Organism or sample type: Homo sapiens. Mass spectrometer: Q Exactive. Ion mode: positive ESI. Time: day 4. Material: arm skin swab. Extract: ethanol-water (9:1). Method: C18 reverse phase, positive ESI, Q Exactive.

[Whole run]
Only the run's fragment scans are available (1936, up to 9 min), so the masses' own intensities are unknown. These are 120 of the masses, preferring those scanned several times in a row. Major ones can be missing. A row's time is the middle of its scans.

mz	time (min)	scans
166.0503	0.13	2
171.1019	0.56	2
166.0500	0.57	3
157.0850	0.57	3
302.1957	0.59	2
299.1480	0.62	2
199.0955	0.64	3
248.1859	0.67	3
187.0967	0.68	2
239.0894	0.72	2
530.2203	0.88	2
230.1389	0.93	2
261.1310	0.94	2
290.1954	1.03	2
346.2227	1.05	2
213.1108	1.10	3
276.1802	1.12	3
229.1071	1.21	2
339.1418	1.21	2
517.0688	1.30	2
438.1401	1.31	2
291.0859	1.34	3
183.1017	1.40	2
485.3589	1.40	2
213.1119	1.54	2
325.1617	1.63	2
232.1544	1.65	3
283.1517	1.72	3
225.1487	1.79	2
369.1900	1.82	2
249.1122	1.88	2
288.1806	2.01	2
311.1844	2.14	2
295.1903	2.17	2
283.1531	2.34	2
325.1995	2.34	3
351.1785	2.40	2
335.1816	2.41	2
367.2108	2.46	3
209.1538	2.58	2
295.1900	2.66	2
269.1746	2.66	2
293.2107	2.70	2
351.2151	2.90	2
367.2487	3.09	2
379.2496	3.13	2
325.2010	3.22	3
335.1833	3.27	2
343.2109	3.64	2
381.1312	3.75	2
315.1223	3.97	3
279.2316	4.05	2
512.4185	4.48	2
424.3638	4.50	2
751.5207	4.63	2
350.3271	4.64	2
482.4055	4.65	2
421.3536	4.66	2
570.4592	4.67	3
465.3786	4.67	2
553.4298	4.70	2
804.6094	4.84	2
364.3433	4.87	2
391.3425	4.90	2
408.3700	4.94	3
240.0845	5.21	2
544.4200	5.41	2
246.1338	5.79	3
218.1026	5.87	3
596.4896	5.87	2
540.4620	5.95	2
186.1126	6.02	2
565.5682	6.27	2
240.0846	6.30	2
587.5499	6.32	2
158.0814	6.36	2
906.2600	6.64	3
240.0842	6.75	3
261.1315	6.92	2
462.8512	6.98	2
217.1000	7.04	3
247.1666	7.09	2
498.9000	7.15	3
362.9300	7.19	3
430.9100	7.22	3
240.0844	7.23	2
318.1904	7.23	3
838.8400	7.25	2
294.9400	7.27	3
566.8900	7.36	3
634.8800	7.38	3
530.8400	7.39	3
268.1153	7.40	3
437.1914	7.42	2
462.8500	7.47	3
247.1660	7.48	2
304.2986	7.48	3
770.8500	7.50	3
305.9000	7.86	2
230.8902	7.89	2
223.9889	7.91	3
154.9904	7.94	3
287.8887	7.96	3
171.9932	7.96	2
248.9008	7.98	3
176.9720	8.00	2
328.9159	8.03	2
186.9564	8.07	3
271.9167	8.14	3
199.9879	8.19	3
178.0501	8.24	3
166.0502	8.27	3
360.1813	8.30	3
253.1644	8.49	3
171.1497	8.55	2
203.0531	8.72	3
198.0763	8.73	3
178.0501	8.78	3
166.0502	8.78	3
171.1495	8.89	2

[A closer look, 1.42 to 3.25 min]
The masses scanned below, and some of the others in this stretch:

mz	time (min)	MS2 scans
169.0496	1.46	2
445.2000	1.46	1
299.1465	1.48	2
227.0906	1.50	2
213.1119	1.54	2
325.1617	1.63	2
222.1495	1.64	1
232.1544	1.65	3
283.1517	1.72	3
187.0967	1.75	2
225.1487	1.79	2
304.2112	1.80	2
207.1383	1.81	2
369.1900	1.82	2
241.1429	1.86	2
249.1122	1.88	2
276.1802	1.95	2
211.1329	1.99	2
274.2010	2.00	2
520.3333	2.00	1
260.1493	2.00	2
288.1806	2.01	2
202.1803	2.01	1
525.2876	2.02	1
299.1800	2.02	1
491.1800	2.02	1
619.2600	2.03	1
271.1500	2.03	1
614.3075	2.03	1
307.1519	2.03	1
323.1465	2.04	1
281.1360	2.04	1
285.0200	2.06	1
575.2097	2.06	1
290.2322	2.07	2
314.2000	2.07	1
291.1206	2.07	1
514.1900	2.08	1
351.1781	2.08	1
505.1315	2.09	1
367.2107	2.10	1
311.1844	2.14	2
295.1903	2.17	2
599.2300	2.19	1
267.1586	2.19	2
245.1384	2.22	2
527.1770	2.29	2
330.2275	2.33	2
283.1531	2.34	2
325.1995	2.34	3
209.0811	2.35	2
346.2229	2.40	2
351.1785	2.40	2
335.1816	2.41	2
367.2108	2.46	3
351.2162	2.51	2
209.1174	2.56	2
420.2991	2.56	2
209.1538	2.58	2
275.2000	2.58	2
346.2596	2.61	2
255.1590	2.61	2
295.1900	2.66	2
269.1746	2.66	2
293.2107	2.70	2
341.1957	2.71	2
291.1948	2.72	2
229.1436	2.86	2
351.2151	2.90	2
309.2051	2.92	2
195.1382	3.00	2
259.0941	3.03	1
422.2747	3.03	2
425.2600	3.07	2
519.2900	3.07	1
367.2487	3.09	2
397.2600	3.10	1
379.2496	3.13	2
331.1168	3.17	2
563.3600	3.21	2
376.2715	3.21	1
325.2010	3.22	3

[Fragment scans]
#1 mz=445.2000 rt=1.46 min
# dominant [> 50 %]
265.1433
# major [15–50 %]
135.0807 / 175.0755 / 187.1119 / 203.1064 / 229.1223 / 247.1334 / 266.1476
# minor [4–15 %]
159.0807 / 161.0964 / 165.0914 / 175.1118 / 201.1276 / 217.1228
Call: Tentative formulas, best first: C28H29O5+, score 0.43; C20H33N2O7S+, score 0.19. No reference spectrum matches.

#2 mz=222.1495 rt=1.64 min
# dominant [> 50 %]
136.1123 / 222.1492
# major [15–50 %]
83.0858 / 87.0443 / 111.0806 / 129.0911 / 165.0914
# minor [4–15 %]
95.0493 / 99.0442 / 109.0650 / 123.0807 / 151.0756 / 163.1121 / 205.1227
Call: Mass differences fit NH3 to 205.1227. Peaks explained: 165.0914 C10H13O2+, 111.0806 C7H11O+, 87.0443 C4H7O2+, 83.0858 C6H11+. Ion formula probably C13H20NO2+. Confidence 0.65.

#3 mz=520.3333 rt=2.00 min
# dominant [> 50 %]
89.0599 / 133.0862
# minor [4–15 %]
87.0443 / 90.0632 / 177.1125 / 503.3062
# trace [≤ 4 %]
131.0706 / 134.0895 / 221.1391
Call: Neutral losses: H3N (ammonia) to 503.3062. [M+NH4]+ of undecaethylene glycol (C22H46O12); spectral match. OCCOCCOCCOCCOCCOCCOCCOCCOCCOCCOCCO

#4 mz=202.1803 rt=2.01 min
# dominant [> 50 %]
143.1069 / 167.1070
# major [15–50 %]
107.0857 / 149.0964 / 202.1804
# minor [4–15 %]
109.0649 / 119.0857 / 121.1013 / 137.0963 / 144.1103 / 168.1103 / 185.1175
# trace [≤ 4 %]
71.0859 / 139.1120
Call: Mass differences fit C3H9N to 143.1069. Fragments: 143.1069 C8H15O2+, 109.0649 C7H9O+, 107.0857 C8H11+. [M]+ of C11H24NO2, probably Hexanoylcholine, CCCCCC(=O)OCC[N+](C)(C)C. Confidence 0.71.
Possible structures for C11H24NO2 [M]+ (probability): Hexanoylcholine, CCCCCC(=O)OCC[N+](C)(C)C 0.71 | none of these 0.29

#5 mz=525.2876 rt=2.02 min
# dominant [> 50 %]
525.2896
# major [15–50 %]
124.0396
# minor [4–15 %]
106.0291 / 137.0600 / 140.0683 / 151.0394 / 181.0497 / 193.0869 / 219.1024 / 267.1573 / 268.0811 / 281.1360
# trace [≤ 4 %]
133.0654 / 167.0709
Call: Comes out with scan 3, and together they fit one molecule, C22H46O12, as [M+NH4]+ there and [M+Na]+ here. From this scan alone: Ion formula probably C24H45O12+. This scan alone may not settle the call. Confidence 0.71.

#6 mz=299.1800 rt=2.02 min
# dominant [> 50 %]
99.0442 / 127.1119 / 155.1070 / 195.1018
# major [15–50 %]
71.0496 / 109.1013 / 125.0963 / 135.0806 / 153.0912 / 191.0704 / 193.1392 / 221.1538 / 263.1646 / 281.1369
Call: Low-mass fragments fit 155.1070 C9H15O2+, 109.1013 C8H13+, 71.0496 C4H7O+. Formula: undetermined. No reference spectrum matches.

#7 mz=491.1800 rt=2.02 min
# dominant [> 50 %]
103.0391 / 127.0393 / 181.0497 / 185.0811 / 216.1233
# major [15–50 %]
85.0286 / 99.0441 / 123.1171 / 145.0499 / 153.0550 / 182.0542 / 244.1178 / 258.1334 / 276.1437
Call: Low-mass fragments fit 153.0550 C8H9O3+, 127.0393 C6H7O3+, 123.1171 C9H15+, 103.0391 C4H7O3+, 85.0286 C4H5O2+. Formula: undetermined. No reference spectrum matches.

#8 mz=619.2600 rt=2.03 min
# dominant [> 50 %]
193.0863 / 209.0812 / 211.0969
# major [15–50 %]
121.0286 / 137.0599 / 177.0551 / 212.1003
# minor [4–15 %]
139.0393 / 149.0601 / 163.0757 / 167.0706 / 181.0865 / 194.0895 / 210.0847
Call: Fragments: 211.0969 C11H15O4+, 209.0812 C11H13O4+, 193.0863 C11H13O3+, 137.0599 C8H9O2+. Ion formula probably C28H43O15+. Confidence 0.59.

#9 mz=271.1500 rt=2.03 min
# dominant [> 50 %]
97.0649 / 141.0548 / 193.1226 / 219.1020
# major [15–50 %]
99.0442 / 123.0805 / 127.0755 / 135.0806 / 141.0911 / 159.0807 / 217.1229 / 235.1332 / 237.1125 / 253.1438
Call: Ion formula probably C12H24NaO5+. May be an in-source fragment. Confidence 0.62.

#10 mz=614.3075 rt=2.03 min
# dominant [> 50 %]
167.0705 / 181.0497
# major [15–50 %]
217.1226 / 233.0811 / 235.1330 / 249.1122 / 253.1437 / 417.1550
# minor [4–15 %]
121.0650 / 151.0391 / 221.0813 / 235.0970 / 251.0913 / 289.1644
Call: Low-mass fragments fit 121.0650 C8H9O+. Formula: undetermined. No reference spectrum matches.

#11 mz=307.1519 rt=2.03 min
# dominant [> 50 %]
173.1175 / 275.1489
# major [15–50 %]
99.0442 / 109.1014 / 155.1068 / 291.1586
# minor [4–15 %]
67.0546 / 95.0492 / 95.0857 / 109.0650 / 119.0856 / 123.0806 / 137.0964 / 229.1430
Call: C15H24NaO5+; most likely C15H24O5 as [M+Na]+. No structure assigned. This scan alone may not settle the call. Confidence 0.85.
Possible structures for C15H24O5 [M+Na]+ (probability): Dihydroartemisinin, CC1CCC2C(C)C(O)OC3OC4(C)CCC1C32OO4 0.08 | CC(C=O)C1CCC(C)C2CCC(C)(O)OOC12C=O 0.04 | none of these 0.88

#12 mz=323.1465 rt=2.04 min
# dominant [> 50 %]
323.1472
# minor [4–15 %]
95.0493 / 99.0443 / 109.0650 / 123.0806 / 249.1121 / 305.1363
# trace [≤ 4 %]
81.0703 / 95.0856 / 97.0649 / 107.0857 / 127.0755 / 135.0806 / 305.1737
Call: Mass differences fit H2O to 305.1363. Fragment formulas: 305.1363 C15H22NaO5+, 249.1121 C14H17O4+, 127.0755 C7H11O2+, 109.0650 C7H9O+, 99.0443 C5H7O2+, 95.0493 C6H7O+. C15H24NaO6+; most likely C15H24O6 as [M+Na]+. No structure assigned. Confidence 0.81.

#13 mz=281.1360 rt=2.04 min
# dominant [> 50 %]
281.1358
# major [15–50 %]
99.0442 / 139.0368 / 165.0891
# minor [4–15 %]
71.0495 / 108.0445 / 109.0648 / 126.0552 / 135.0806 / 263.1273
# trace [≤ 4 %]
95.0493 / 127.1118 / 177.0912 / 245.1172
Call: Fragment formulas: 165.0891 C8H14NaO2+, 139.0368 C5H8NaO3+, 99.0442 C5H7O2+, 71.0495 C4H7O+. C13H22NaO5+; most likely C13H22O5 as [M+Na]+. No structure assigned. Confidence 0.81.

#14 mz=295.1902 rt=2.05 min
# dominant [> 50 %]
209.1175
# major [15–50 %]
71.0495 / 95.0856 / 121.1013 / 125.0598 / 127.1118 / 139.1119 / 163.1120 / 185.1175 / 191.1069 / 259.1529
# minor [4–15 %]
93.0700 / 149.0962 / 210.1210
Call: Fragment formulas: 209.1175 C12H17O3+, 139.1119 C9H15O+, 125.0598 C7H9O2+, 71.0495 C4H7O+. C17H27O4+; most likely C17H26O4 as [M+H]+. No structure assigned. Confidence 0.85.

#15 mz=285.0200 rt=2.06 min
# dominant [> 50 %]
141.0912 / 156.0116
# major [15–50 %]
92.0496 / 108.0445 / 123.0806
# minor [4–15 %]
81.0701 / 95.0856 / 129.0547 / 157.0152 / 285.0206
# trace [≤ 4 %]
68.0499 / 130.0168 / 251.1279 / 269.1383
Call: Fragment formulas: 156.0116 C6H6NO2S+, 108.0445 C6H6NO+, 92.0496 C6H6N+, 81.0701 C6H9+. Tentatively Sulfachloropyridazine, Nc1ccc(S(=O)(=O)Nc2ccc(Cl)nn2)cc1 (C10H9ClN4O2S, [M+H]+). Confidence 0.50. Class: Benzene and substituted derivatives.
Possible structures for C10H9ClN4O2S [M+H]+ (probability): Sulfachloropyridazine, Nc1ccc(S(=O)(=O)Nc2ccc(Cl)nn2)cc1 0.50 | Sulfaclozine, Nc1ccc(S(=O)(=O)Nc2cncc(Cl)n2)cc1 0.13 | none of these 0.37

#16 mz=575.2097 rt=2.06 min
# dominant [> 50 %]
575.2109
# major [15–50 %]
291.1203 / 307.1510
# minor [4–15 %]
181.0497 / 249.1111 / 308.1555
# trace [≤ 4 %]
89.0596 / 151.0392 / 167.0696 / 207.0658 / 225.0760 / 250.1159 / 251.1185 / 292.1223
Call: Peaks explained: 307.1510 C15H24NaO5+, 291.1203 C14H20NaO5+. [M+Na]+ of C27H36O12; a weak lead is Lyoniside, COc1cc(C2c3c(cc(OC)c(O)c3OC)CC(CO)C2COC2OCC(O)C(O)C2O)cc(OC)c1O or something close to it. Confidence 0.58.
Possible structures for C27H36O12 [M+Na]+ (probability): Lyoniside, COc1cc(C2c3c(cc(OC)c(O)c3OC)CC(CO)C2COC2OCC(O)C(O)C2O)cc(OC)c1O 0.18 | COc1cc(C2c3c(cc(OC)c(OC4OCC(O)C(O)C4O)c3OC)CC(CO)C2CO)cc(OC)c1O 0.05 | none of these 0.77

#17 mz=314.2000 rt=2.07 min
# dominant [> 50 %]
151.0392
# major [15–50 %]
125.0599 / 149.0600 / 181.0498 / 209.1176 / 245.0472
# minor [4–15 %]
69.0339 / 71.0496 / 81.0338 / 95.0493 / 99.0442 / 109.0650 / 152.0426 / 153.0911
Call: Low-mass fragments fit 81.0338 C5H5O+, 71.0496 C4H7O+, 69.0339 C4H5O+. Formula: undetermined. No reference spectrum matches.

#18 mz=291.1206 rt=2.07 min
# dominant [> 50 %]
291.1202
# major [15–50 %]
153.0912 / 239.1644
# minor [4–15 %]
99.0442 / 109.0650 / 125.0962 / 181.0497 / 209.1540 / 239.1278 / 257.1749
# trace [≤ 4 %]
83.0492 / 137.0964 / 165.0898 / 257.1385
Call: Fragments: 239.1278 C13H19O4+, 181.0497 C9H9O4+, 153.0912 C9H13O2+, 137.0964 C9H13O+, 109.0650 C7H9O+, 99.0442 C5H7O2+. C14H20NaO5+; most likely C14H20O5 as [M+Na]+. No structure assigned. Confidence 0.82.

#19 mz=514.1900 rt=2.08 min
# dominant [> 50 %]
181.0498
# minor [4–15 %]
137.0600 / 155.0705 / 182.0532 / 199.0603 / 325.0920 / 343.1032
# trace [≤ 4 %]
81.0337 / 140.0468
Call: [M+NH4]+ of C23H28O12; a weak lead is COc1cc(CO)ccc1OC1OC(COC(=O)c2cc(OC)c(O)c(OC)c2)C(O)C(O)C1O or something close to it. Confidence 0.58. Class: Tannins.

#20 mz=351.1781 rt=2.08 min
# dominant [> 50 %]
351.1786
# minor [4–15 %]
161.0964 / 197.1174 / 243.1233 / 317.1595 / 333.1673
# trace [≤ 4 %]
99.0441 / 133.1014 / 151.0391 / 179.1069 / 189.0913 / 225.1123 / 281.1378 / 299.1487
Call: Mass differences fit H2O to 333.1673. C17H28NaO6+; most likely C17H28O6 as [M+Na]+. No structure assigned. This scan alone may not settle the call. Confidence 0.71.

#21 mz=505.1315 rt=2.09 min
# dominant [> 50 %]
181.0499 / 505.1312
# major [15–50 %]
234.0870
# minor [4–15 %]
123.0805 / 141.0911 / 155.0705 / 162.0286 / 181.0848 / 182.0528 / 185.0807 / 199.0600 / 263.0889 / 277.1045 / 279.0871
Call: [M+Na]+ of C22H26O12; a weak lead is 4-Hydroxy-2-methoxyphenol 1-O-(6-O-syringoyl)glucoside, COc1cc(O)ccc1OC1OC(COC(=O)c2cc(OC)c(O)c(OC)c2)C(O)C(O)C1O or something close to it. Confidence 0.51.
Possible structures for C22H26O12 [M+Na]+ (probability): 4-Hydroxy-2-methoxyphenol 1-O-(6-O-syringoyl)glucoside, COc1cc(O)ccc1OC1OC(COC(=O)c2cc(OC)c(O)c(OC)c2)C(O)C(O)C1O 0.10 | COc1cc(OC2OC(COC(=O)c3cc(OC)c(O)c(OC)c3)C(O)C(O)C2O)ccc1O 0.08 | none of these 0.82

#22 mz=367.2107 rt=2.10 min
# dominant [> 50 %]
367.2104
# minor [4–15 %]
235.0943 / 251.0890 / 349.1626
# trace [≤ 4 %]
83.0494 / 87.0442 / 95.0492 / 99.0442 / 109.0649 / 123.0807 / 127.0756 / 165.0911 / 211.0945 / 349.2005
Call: Mass differences fit H2O to 349.2005. C20H31O6+; most likely C20H30O6 as [M+H]+. No structure assigned. This scan alone may not settle the call. Confidence 0.75.

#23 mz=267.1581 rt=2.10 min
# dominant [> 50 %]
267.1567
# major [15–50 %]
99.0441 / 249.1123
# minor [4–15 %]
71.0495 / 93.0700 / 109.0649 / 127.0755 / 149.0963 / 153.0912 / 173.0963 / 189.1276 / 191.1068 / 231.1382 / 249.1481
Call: Mass differences fit H2O to 249.1481, 2 H2O to 231.1382. Low-mass fragments fit 93.0700 C7H9+, 71.0495 C4H7O+. Formula: undetermined. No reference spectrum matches.

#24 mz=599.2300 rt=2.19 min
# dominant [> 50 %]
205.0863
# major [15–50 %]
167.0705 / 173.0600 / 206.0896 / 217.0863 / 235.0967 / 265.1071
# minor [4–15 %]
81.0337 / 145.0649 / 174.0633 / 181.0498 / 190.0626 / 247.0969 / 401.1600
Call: C28H39O14+; most likely C28H38O14 as [M+H]+. No structure assigned. This scan alone may not settle the call. Confidence 0.79.

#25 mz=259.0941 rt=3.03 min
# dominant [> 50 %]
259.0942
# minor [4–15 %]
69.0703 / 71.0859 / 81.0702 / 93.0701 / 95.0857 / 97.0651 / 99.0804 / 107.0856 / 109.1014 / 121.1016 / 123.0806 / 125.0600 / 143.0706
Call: Assigned product ions: 97.0651 C6H9O+, 81.0702 C6H9+. C13H16NaO4+; most likely C13H16O4 as [M+Na]+. No structure assigned. Confidence 0.90.

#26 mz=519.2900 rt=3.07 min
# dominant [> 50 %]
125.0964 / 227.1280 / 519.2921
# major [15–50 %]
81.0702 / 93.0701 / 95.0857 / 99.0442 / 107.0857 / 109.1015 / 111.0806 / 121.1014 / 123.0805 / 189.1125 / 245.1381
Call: Ion formula probably C27H44NaO8+. This ion alone may not settle the call. Confidence 0.57.

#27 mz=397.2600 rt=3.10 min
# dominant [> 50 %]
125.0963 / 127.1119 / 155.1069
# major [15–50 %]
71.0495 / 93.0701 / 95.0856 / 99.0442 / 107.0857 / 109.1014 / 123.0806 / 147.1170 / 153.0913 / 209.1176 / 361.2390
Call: Ion formula C22H37O6+; adduct and structure open. This ion alone may not settle the call. Confidence 0.95.

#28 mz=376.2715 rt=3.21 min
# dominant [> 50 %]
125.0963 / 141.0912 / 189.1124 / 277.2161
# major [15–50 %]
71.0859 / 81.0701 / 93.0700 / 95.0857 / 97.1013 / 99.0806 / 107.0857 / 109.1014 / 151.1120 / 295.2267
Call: Ion formula C19H38NO6+; adduct and structure open. This ion alone may not settle the call. Confidence 0.97.

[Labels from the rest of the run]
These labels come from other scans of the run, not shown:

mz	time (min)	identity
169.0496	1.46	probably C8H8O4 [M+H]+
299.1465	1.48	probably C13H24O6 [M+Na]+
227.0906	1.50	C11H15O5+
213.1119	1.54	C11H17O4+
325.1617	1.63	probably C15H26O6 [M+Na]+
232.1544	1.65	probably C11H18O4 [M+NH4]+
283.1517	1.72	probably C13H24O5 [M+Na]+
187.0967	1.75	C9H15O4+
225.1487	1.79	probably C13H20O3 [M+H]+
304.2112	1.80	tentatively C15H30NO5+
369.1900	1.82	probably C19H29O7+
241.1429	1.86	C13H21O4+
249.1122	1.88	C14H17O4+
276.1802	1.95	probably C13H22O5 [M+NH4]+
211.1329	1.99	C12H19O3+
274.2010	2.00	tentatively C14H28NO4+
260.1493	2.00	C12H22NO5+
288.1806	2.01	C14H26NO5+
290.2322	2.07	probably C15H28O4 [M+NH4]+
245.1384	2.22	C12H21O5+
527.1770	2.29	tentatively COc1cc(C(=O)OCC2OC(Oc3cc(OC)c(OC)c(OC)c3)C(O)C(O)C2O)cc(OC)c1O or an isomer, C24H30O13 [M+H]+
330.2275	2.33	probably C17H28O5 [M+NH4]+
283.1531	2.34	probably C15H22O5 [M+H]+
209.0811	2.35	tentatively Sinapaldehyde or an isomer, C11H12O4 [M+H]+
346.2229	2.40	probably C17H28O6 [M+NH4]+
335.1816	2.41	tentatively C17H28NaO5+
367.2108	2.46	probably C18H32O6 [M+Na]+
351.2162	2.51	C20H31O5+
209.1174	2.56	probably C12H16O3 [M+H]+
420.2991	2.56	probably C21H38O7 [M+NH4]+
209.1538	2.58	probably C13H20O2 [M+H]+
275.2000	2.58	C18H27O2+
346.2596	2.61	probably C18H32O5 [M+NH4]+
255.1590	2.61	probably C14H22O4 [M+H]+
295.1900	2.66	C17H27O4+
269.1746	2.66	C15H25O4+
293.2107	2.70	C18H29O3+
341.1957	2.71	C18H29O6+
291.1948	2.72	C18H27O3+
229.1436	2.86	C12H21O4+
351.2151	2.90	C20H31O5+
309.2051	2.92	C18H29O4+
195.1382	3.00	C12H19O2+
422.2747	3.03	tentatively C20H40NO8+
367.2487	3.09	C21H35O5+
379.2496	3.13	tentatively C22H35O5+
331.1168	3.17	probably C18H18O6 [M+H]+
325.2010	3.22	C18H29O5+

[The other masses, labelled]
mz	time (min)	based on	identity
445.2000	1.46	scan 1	no label
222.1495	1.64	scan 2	tentatively C13H20NO2+
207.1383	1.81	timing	probably [M+H-H2O]+ of the molecule that gives 225.1487 (C13H20O3)
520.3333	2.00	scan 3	putatively undecaethylene glycol, C22H46O12 [M+NH4]+, usually a lab contaminant
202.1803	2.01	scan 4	likely Hexanoylcholine, C11H24NO2 [M]+
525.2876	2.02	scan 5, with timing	tentatively C24H45O12+, though it may just be [M+Na]+ of the molecule that gives 520.3333 (putatively undecaethylene glycol), usually a lab contaminant
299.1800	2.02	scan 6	no label
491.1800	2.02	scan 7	no label
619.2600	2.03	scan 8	tentatively C28H43O15+
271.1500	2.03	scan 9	tentatively C12H24NaO5+
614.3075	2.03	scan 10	no label
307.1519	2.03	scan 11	probably C15H24O5 [M+Na]+
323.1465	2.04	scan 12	probably C15H24O6 [M+Na]+
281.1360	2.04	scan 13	probably C13H22O5 [M+Na]+
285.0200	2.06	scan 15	tentatively Sulfachloropyridazine, C10H9ClN4O2S [M+H]+, often an added standard
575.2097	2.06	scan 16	tentatively Lyoniside or an isomer, C27H36O12 [M+Na]+
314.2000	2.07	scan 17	no label
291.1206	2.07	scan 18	probably C14H20O5 [M+Na]+
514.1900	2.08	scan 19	tentatively COc1cc(CO)ccc1OC1OC(COC(=O)c2cc(OC)c(O)c(OC)c2)C(O)C(O)C1O or an isomer, C23H28O12 [M+NH4]+
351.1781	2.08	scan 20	probably C17H28O6 [M+Na]+
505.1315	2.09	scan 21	tentatively 4-Hydroxy-2-methoxyphenol 1-O-(6-O-syringoyl)glucoside or an isomer, C22H26O12 [M+Na]+
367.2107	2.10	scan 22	probably C20H30O6 [M+H]+
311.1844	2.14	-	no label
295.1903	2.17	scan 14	probably C17H26O4 [M+H]+
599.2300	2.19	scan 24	probably C28H38O14 [M+H]+
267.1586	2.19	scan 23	no label
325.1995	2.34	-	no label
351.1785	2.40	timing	probably [M+Na]+ of the molecule that gives 346.2229 (C17H28O6)
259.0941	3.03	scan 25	probably C13H16O4 [M+Na]+
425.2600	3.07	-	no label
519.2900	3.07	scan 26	tentatively C27H44NaO8+
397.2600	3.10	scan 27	probably C22H37O6+
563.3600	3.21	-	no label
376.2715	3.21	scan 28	probably C19H38NO6+

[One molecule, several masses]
- At 1.79 min, 2 masses probably come from one molecule, C13H20O3: 225.1487 [M+H]+ and 207.1383 [M+H-H2O]+.
- At 2.40 min, 2 masses probably come from one molecule, C17H28O6: 346.2229 [M+NH4]+ and 351.1785 [M+Na]+.